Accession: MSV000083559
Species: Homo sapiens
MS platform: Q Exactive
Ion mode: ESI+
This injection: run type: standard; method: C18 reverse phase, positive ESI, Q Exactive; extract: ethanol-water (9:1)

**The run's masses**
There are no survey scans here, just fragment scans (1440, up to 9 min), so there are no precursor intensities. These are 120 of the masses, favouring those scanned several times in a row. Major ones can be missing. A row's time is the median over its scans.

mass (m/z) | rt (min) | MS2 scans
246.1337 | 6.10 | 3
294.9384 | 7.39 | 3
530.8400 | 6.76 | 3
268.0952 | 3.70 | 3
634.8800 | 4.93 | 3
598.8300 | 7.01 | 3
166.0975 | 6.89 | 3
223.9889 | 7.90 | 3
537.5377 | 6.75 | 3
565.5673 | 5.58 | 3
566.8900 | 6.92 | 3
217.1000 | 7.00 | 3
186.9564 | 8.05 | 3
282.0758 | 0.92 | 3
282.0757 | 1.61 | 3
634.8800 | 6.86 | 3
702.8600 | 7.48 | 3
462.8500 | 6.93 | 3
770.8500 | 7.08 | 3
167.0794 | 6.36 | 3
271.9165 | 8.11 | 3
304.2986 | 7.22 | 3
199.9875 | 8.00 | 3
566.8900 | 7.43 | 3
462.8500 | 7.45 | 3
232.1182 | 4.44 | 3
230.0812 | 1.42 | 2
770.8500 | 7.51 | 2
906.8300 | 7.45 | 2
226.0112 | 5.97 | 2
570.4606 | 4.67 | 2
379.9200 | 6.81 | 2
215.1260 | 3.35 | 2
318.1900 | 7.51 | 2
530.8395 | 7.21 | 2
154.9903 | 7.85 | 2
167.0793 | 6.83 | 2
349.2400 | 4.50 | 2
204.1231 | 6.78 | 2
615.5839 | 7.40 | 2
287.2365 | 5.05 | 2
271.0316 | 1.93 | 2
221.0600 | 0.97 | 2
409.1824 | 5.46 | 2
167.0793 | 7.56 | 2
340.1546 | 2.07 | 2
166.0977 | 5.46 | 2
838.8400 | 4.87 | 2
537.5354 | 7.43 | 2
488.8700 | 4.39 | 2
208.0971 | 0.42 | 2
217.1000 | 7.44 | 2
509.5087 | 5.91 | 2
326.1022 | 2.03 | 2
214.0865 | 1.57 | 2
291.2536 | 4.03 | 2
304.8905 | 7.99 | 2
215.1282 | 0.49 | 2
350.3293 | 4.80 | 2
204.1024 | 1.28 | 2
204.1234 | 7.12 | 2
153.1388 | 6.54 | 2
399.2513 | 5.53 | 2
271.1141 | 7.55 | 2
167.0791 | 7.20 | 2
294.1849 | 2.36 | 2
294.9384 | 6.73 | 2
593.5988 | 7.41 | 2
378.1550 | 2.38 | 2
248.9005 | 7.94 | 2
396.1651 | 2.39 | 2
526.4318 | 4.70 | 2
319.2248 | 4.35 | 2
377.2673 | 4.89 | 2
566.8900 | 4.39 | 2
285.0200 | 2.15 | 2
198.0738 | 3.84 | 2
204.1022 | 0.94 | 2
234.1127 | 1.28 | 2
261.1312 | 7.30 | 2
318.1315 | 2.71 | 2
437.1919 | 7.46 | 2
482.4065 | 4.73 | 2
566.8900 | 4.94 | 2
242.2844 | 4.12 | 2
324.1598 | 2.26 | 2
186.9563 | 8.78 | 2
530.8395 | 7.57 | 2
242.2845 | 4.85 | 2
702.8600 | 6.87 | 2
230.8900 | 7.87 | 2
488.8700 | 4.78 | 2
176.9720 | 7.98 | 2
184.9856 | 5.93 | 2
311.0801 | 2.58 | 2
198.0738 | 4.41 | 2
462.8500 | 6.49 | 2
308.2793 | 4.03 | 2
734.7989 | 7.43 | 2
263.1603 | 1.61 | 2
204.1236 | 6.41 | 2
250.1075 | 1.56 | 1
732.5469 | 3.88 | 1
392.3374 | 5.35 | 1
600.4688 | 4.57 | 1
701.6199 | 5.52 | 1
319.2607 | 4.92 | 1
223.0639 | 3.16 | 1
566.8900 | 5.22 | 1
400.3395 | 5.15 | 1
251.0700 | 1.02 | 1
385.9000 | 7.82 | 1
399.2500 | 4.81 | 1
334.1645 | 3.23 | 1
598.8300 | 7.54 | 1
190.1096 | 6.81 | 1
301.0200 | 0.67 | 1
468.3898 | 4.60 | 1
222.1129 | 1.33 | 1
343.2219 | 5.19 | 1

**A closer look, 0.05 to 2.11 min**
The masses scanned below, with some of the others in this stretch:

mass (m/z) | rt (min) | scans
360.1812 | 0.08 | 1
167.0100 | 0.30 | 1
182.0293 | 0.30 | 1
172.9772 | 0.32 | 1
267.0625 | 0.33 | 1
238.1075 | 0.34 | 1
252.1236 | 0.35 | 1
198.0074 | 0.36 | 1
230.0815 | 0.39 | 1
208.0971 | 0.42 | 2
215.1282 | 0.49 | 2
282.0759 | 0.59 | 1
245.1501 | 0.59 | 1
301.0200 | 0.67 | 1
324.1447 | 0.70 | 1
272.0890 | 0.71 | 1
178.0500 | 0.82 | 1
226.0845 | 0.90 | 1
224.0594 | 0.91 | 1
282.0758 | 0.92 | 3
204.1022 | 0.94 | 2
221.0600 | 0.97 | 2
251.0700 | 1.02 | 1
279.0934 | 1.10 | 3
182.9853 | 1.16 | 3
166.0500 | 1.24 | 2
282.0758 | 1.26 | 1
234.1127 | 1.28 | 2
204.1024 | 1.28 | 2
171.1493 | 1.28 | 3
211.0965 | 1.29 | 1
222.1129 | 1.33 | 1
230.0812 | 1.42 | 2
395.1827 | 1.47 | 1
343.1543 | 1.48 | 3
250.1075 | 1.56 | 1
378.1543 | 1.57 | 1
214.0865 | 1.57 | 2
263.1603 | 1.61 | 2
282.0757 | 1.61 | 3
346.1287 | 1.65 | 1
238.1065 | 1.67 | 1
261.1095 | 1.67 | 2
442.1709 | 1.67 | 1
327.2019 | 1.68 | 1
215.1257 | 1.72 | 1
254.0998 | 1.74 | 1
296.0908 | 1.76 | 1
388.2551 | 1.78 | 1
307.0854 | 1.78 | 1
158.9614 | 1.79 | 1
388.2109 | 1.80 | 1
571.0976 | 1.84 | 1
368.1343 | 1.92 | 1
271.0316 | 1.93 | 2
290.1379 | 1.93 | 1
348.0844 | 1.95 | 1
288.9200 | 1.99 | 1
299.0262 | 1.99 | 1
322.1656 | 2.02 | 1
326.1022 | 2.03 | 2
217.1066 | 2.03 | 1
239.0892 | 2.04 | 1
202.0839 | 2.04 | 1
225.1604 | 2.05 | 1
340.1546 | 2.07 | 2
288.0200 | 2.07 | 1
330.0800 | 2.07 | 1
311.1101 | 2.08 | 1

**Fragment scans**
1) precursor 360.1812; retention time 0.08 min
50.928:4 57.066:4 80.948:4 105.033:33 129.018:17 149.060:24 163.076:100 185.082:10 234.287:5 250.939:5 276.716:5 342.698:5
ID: Ion C20H26NO5+, likely [M+NH4]+ of C20H22O5; structure open. Confidence 0.93.
Fragment ions: 105.033 C7H5O+ | 129.018 C5H5O4+ | 149.060 C9H9O2+ | 163.076 C10H11O2+ loss of C10H15NO3 | 185.082 C9H13O4+ loss of C11H13NO

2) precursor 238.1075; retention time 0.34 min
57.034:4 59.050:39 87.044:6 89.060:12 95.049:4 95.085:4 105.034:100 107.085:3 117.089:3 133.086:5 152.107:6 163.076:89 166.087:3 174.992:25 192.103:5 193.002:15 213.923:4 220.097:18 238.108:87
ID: Ion C12H16NO4+, likely [M+H]+ of C12H15NO4; structure open. Confidence 0.87.
Fragment ions: 57.034 C3H5O+ loss of C9H11NO3 | 59.050 C3H7O+ loss of C9H9NO3 | 87.044 C4H7O2+ loss of C8H9NO2 | 89.060 C4H9O2+ loss of C8H7NO2 | 105.034 C7H5O+ loss of C5H11NO3 | 133.086 C6H13O3+ loss of C6H3NO | 152.107 C9H14NO+ loss of C3H2O3 | 163.076 C10H11O2+ loss of C2H5NO2 | 192.103 C11H14NO2+ loss of CH2O2 | 220.097 C12H14NO3+ loss of H2O | 238.108 C12H16NO4+ (precursor)

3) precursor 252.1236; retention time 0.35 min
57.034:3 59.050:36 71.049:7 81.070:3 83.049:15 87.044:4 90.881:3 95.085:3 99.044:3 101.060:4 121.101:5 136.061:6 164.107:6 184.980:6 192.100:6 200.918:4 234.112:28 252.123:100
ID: Ion C13H18NO4+, likely [M+H]+ of C13H17NO4; structure open. Confidence 0.75.
Fragment ions: 57.034 C3H5O+ loss of C10H13NO3 | 59.050 C3H7O+ loss of C10H11NO3 | 71.049 C4H7O+ loss of C9H11NO3 | 81.070 C6H9+ loss of C7H9NO4 | 83.049 C5H7O+ loss of C8H11NO3 | 87.044 C4H7O2+ loss of C9H11NO2 | 95.085 C7H11+ loss of C6H7NO4 | 99.044 C5H7O2+ loss of C8H11NO2 | 101.060 C5H9O2+ loss of C8H9NO2 | 121.101 C9H13+ loss of C4H5NO4 | 136.061 C4H10NO4+ loss of C9H8 | 164.107 C10H14NO+ loss of C3H4O3 | 234.112 C13H16NO3+ loss of H2O | 252.123 C13H18NO4+ (precursor)

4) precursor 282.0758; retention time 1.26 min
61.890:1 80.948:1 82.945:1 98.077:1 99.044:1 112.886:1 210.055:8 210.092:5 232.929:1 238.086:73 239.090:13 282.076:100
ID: Ion C16H12NO4+, likely [M+H]+ of C16H11NO4; structure open. Confidence 0.82.
Fragment ions: 210.055 C13H8NO2+ loss of C3H4O2 | 210.092 C14H12NO+ loss of C2O3 | 238.086 C15H12NO2+ loss of CO2 | 282.076 C16H12NO4+ (precursor)

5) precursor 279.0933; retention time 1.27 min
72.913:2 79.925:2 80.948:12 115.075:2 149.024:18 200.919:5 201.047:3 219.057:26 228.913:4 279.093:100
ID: Ion formula C18H16OP+; adduct and structure open. A better scan would help confirm this.

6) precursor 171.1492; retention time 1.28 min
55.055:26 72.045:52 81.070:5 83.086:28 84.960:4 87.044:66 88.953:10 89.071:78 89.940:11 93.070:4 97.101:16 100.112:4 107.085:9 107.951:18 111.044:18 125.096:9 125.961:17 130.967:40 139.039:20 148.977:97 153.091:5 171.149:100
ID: Ion C9H19N2O+, likely [M+H]+ of C9H18N2O; structure open.

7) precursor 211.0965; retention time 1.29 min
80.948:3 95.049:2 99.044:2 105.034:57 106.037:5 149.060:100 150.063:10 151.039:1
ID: [M+H]+ of C11H14O4; a weak lead is 2-(2-Hydroxyethoxy)ethyl benzoate, O=C(OCCOCCO)c1ccccc1 or something close to it. Confidence 0.52. Class: Benzene and substituted derivatives.
Candidates for C11H14O4 [M+H]+, with the chance of each: 2-(2-Hydroxyethoxy)ethyl benzoate, O=C(OCCOCCO)c1ccccc1 (0.44) | not listed (0.56)
Fragment ions: 105.034 C7H5O+ loss of C4H10O3 | 149.060 C9H9O2+ loss of C2H6O2

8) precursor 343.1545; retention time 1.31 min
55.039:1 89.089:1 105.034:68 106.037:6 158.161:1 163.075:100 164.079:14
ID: Tentatively Di(propylene glycol) dibenzoate, CC(COCC(C)OC(=O)c1ccccc1)OC(=O)c1ccccc1 (C20H22O5, [M+H]+). Confidence 0.61.
Candidates for C20H22O5 [M+H]+, with the chance of each: Di(propylene glycol) dibenzoate, CC(COCC(C)OC(=O)c1ccccc1)OC(=O)c1ccccc1 (0.61) | 2-(2-benzoyloxypropoxy)propyl benzoate, CC(COC(=O)c1ccccc1)OCC(C)OC(=O)c1ccccc1 (0.11) | 3-(3-benzoyloxypropoxy)propyl benzoate, O=C(OCCCOCCCOC(=O)c1ccccc1)c1ccccc1 (0.10) | 2-(1-benzoyloxypropan-2-yloxy)propyl benzoate, CC(COC(=O)c1ccccc1)OC(C)COC(=O)c1ccccc1 (0.09) | not listed (0.09)
Fragment ions: 105.034 C7H5O+ | 163.075 C10H11O2+ loss of C10H12O3

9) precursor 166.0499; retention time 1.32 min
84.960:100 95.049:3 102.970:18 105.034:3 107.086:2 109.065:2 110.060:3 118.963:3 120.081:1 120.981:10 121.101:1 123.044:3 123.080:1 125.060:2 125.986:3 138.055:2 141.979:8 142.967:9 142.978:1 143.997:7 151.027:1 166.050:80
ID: Likely calcium adduct ion: CaC2H12N3O3+. Confidence 0.59.

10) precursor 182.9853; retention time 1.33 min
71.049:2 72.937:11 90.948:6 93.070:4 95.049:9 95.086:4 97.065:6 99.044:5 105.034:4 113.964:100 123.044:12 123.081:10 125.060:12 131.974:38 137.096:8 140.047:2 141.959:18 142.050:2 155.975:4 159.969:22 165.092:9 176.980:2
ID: Likely iron adduct ion: FeC5H7N2O2+. A better scan would help confirm this. Confidence 0.92.

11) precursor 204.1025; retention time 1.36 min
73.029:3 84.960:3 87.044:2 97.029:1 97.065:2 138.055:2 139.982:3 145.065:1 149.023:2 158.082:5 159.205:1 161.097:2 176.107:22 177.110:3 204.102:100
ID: Ion C12H14NO2+, likely [M+H]+ of C12H13NO2; structure open. Confidence 0.88.
Candidates, with the chance of each: Metaxalone, Cc1cc(C)cc(OCC2CN=C(O)O2)c1 as [M+H-H2O]+ (0.16) | 5-benzylidene-4,4-dimethyl-1,2-oxazolidin-3-one, CC1(C)C(=O)NOC1=Cc1ccccc1 as [M+H]+ (0.05) | 8-methoxy-5-methylidene-3,4-dihydro-1H-3-benzazepin-2-one, C=C1CNC(=O)Cc2cc(OC)ccc21 as [M+H]+ (0.05) | 5,6-diethyl-1H-indole-2,3-dione, CCc1cc2c(cc1CC)C(=O)C(=O)N2 as [M+H]+ (0.04) | not listed (0.70)
Fragment ions: 73.029 C3H5O2+ loss of C9H9N | 87.044 C4H7O2+ loss of C8H7N | 97.029 C5H5O2+ loss of C7H9N | 97.065 C6H9O+ loss of C6H5NO | 138.055 C7H8NO2+ loss of C5H6 | 145.065 C10H9O+ loss of C2H5NO | 161.097 C11H13O+ loss of HNCO | 176.107 C11H14NO+ loss of CO | 204.102 C12H14NO2+ (precursor)

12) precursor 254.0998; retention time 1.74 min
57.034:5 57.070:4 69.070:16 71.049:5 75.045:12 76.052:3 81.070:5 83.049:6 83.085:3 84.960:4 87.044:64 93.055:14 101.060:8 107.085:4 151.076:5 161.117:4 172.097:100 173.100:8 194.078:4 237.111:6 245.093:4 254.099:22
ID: Tentatively 2-[acetyl(2-acetyloxyethyl)amino]ethyl acetate, CC(=O)OCCN(CCOC(C)=O)C(C)=O (C10H17NO5, [M+Na]+). Confidence 0.61.
Candidates for C10H17NO5 [M+Na]+, with the chance of each: 2-[acetyl(2-acetyloxyethyl)amino]ethyl acetate, CC(=O)OCCN(CCOC(C)=O)C(C)=O (0.61) | not listed (0.39)
Fragment ions: 57.034 C3H5O+ loss of C7H12NNaO4 | 57.070 C4H9+ loss of C6H8NNaO5 | 69.070 C5H9+ loss of C5H8NNaO5 | 71.049 C4H7O+ loss of C6H10NNaO4 | 75.045 C3H7O2+ loss of C7H10NNaO3 | 81.070 C6H9+ loss of C4H8NNaO5 | 83.049 C5H7O+ loss of C5H10NNaO4 | 87.044 C4H7O2+ loss of C6H10NNaO3 | 93.055 C3H9O3+ loss of C7H8NNaO2 | 101.060 C5H9O2+ loss of C5H8NNaO3 | 107.085 C8H11+ loss of C2H6NNaO5 | 151.076 C9H11O2+ | 161.117 C8H17O3+ loss of C2NNaO2 | 172.097 C8H14NO3+ loss of C2H3NaO2 | 194.078 C8H13NNaO3+ loss of C2H4O2 | 254.099 C10H17NNaO5+ (precursor)

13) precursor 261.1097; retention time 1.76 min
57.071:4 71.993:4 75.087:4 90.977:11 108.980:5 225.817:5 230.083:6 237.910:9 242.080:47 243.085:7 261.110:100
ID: Ion formula probably C13H18NaO4+. This ion alone may not settle the call.

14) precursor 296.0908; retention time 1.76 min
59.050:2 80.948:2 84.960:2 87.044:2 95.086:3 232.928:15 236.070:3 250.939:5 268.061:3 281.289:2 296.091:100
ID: Likely inorganic or metal-containing ion. A better scan would help confirm this. Confidence 0.76.

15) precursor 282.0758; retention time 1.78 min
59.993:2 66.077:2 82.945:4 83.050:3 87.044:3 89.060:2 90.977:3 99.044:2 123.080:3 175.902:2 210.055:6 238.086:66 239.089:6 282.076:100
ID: Ion C16H12NO4+, likely [M+H]+ of C16H11NO4; structure open. Confidence 0.79.
Fragment ions: 210.055 C13H8NO2+ loss of C3H4O2 | 238.086 C15H12NO2+ loss of CO2 | 282.076 C16H12NO4+ (precursor)

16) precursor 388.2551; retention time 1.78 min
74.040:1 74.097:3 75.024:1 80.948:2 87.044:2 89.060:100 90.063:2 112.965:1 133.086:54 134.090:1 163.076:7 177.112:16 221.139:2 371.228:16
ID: Tentatively Octaethylene glycol, OCCOCCOCCOCCOCCOCCOCCOCCO (C16H34O9, [M+NH4]+). Confidence 0.52.
Candidates for C16H34O9 [M+NH4]+, with the chance of each: Octaethylene glycol, OCCOCCOCCOCCOCCOCCOCCOCCO (0.52) | not listed (0.48)
Fragment ions: 89.060 C4H9O2+ | 133.086 C6H13O3+ | 163.076 C10H11O2+ | 177.112 C8H17O4+ | 371.228 C16H35O9+ loss of NH3

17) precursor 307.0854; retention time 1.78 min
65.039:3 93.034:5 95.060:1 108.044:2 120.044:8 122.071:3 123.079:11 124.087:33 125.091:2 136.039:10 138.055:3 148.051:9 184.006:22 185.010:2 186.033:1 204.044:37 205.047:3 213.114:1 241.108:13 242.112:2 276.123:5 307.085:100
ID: Likely Cc1cc(C)nc(NS(=O)(=O)c2ccc(NC=O)cc2)n1 (C13H14N4O3S, [M+H]+). Confidence 0.73.
Candidates for C13H14N4O3S [M+H]+, with the chance of each: Cc1cc(C)nc(NS(=O)(=O)c2ccc(NC=O)cc2)n1 (0.73) | not listed (0.27)
Fragment ions: 65.039 C5H5+ | 93.034 C6H5O+ | 108.044 C6H6NO+ loss of C7H9N3O2S | 120.044 C7H6NO+ (*c1ccc(NC=O)cc1) | 122.071 C6H8N3+ (*Nc1nc(C)cc(C)n1) | 123.079 C6H9N3+• | 124.087 C6H10N3+ (*Nc1nc(C)cc(C)n1) | 136.039 C7H6NO2+ loss of C6H9N3OS | 138.055 C7H8NO2+ loss of C6H7N3OS | 148.051 C7H6N3O+ loss of C6H9NO2S | 184.006 C7H6NO3S+ (*S(=O)(=O)c1ccc(NC=O)cc1) | 204.044 C6H10N3O3S+ loss of C7H5N | 241.108 C13H13N4O+ loss of H2O2S | 307.085 C13H15N4O3S+ (precursor)

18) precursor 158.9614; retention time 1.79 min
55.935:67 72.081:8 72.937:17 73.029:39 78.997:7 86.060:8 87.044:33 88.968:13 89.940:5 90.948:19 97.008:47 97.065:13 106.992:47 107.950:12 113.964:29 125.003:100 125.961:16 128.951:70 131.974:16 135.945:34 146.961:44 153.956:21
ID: Likely salt cluster ion. Confidence 0.80.

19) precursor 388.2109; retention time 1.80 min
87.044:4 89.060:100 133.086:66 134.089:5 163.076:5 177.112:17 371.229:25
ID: Ion formula probably C22H30NO5+. Confidence 0.64.
Fragment ions: 163.076 C10H11O2+

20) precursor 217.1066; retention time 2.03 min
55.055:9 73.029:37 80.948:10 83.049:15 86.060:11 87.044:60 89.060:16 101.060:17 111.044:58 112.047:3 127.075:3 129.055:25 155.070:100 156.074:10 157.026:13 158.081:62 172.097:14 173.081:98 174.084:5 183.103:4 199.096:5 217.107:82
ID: Tentatively Lactone G (AA-DEG), O=C1CCCCC(=O)OCCOCCO1 (C10H16O5, [M+H]+). A better scan would help confirm this. Confidence 0.57.
Candidates for C10H16O5 [M+H]+, with the chance of each: Lactone G (AA-DEG), O=C1CCCCC(=O)OCCOCCO1 (0.57) | not listed (0.43)
Fragment ions: 55.055 C4H7+ loss of C6H10O5 | 73.029 C3H5O2+ loss of C7H12O3 | 83.049 C5H7O+ loss of C5H10O4 | 87.044 C4H7O2+ loss of C6H10O3 | 89.060 C4H9O2+ loss of C6H8O3 | 101.060 C5H9O2+ loss of C5H8O3 | 111.044 C6H7O2+ loss of C4H10O3 | 129.055 C6H9O3+ loss of C4H8O2 | 155.070 C8H11O3+ loss of C2H6O2 | 173.081 C8H13O4+ loss of C2H4O | 199.096 C10H15O4+ loss of H2O | 217.107 C10H17O5+ (precursor)

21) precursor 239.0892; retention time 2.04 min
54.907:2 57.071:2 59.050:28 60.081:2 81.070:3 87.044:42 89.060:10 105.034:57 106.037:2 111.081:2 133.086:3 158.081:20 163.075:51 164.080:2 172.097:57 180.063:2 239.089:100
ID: Comes out with scan 20, and the two masses fit one molecule, C10H16O5, as [M+H]+ there and [M+Na]+ here. From this scan alone: By mass alone: 89.060 C4H9O2+, 87.044 C4H7O2+, 59.050 C3H7O+.

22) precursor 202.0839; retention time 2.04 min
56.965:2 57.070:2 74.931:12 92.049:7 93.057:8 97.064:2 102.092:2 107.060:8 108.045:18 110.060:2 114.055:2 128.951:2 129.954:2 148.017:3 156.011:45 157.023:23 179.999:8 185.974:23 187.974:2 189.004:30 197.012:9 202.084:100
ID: Ion formula C10H13NNaO2+; adduct and structure open. This ion alone may not settle the call. Much of the strong signal is not assigned to this ion.

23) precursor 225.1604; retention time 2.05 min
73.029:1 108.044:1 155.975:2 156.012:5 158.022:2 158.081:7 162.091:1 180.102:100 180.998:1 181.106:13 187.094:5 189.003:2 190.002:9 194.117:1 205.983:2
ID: Ion C12H21N2O2+, likely [M+H]+ of C12H20N2O2; structure open. A better scan would help confirm this. Confidence 0.79.
Candidates for C12H20N2O2 [M+H]+, with the chance of each: 2,5-bis[(dimethylamino)methyl]benzene-1,4-diol, CN(C)Cc1cc(O)c(CN(C)C)cc1O (0.10) | not listed (0.90)
Fragment ions: 180.102 C10H14NO2+ loss of C2H7N

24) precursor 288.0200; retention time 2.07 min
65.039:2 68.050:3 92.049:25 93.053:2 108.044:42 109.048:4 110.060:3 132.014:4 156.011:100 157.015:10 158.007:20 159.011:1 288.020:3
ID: Tentatively Cc1onc(NS(=O)(=O)c2ccc(N)cc2)c1Cl (C10H10ClN3O3S, [M+H]+). Confidence 0.67.
Candidates for C10H10ClN3O3S [M+H]+, with the chance of each: Cc1onc(NS(=O)(=O)c2ccc(N)cc2)c1Cl (0.67) | not listed (0.33)
Fragment ions: 92.049 C6H6N+ loss of C4H5ClN2O3S | 108.044 C6H6NO+ loss of C4H5ClN2O2S | 156.011 C6H6NO2S+ loss of C4H5ClN2O | 288.020 C10H11ClN3O3S+ (precursor)

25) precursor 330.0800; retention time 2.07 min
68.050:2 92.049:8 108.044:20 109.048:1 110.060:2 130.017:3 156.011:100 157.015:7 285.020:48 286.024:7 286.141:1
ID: Candidate ion formulas, none certain: C17H16NO4S+ 0.59. Top candidate: [M+H]+ of C17H15NO4S. Under C17H16NO4S+: assigned product ions: 285.020 C15H9O4S+, 156.011 C6H6NO2S+, 108.044 C6H6NO+, 92.049 C6H6N+.

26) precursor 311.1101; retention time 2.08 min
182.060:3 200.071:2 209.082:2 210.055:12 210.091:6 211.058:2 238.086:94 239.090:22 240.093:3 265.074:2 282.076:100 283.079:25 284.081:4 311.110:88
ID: Ion formula probably C13H20NaO7+. This ion alone may not settle the call.

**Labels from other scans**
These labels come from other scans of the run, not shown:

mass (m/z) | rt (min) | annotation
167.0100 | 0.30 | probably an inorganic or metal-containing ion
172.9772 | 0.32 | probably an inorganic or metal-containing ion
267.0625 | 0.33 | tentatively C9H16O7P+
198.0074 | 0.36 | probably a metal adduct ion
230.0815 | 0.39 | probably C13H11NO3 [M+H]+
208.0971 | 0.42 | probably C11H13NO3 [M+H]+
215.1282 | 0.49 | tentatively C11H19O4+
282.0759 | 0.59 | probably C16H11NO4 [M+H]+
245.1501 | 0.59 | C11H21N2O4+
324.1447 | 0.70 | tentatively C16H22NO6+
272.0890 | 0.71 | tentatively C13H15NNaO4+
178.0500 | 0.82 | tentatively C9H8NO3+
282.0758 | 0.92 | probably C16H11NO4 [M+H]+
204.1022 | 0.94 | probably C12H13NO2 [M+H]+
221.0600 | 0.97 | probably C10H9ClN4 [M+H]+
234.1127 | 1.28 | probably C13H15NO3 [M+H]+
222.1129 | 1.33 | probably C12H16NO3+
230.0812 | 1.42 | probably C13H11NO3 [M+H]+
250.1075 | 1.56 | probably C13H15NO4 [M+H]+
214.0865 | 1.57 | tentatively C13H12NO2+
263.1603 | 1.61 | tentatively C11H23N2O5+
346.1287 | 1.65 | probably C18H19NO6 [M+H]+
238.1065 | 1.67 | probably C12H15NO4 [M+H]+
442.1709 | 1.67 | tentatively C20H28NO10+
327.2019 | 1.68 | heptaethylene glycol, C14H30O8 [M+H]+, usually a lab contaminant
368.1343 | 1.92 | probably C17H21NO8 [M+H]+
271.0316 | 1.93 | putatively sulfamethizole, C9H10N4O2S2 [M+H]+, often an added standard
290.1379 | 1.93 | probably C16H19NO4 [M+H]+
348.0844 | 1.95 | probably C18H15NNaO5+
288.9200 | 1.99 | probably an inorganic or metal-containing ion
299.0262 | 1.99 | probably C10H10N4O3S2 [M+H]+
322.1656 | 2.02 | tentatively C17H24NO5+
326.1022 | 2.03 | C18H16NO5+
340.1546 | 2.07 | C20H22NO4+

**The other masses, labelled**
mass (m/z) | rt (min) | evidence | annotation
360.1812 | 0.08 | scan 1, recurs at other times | probably C20H22O5 [M+NH4]+ (perhaps background, or a peak's tail)
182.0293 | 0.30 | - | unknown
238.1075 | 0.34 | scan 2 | probably C12H15NO4 [M+H]+
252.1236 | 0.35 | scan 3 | probably C13H17NO4 [M+H]+
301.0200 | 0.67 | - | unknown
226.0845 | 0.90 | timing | probably [M+Na]+ of the molecule that gives 204.1022 (C12H13NO2)
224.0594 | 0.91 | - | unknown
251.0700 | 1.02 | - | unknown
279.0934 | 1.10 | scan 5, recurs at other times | probably C18H16OP+ (perhaps background, or a peak's tail)
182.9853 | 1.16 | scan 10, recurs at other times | probably an iron adduct ion (perhaps background, or a peak's tail)
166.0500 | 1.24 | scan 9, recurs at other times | probably a calcium adduct ion (perhaps background, or a peak's tail)
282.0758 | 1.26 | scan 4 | probably C16H11NO4 [M+H]+
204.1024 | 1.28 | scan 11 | probably C12H13NO2 [M+H]+
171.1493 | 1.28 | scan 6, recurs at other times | probably C9H18N2O [M+H]+ (perhaps background, or a peak's tail)
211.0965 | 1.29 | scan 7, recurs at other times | tentatively 2-(2-Hydroxyethoxy)ethyl benzoate or an isomer, C11H14O4 [M+H]+, usually a lab contaminant (perhaps background, or a peak's tail)
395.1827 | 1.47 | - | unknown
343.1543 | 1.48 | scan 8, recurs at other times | tentatively Di(propylene glycol) dibenzoate, C20H22O5 [M+H]+, usually a lab contaminant (perhaps background, or a peak's tail)
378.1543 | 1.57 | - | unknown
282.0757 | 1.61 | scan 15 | probably C16H11NO4 [M+H]+
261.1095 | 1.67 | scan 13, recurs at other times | tentatively C13H18NaO4+ (perhaps background, or a peak's tail)
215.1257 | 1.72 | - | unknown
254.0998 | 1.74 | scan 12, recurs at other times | tentatively 2-[acetyl(2-acetyloxyethyl)amino]ethyl acetate, C10H17NO5 [M+Na]+, usually a lab contaminant (perhaps background, or a peak's tail)
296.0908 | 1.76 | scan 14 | probably an inorganic or metal-containing ion
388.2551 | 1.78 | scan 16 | tentatively Octaethylene glycol, C16H34O9 [M+NH4]+, usually a lab contaminant
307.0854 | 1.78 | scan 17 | likely Cc1cc(C)nc(NS(=O)(=O)c2ccc(NC=O)cc2)n1, C13H14N4O3S [M+H]+
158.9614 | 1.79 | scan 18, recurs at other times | probably a salt cluster ion (perhaps background, or a peak's tail)
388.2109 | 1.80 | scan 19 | tentatively C22H30NO5+
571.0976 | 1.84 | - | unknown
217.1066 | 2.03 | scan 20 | tentatively Lactone G (AA-DEG), C10H16O5 [M+H]+, usually a lab contaminant
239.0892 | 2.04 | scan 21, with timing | probably [M+Na]+ of the molecule that gives 217.1066 (tentatively Lactone G (AA-DEG)), usually a lab contaminant
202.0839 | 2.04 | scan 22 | probably C10H13NNaO2+ (the spectrum may be mixed)
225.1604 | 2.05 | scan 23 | probably C12H20N2O2 [M+H]+
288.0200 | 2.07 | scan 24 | tentatively Cc1onc(NS(=O)(=O)c2ccc(N)cc2)c1Cl, C10H10ClN3O3S [M+H]+, often an added standard
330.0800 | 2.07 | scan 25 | unknown
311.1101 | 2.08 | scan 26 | tentatively C13H20NaO7+

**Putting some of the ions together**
- At 0.94 min, 2 masses probably come from one molecule, C12H13NO2: 204.1022 [M+H]+ and 226.0845 [M+Na]+.
- At 2.03 min, 2 masses probably come from one molecule, tentatively Lactone G (AA-DEG) (C10H16O5), usually a lab contaminant: 217.1066 [M+H]+ and 239.0892 [M+Na]+.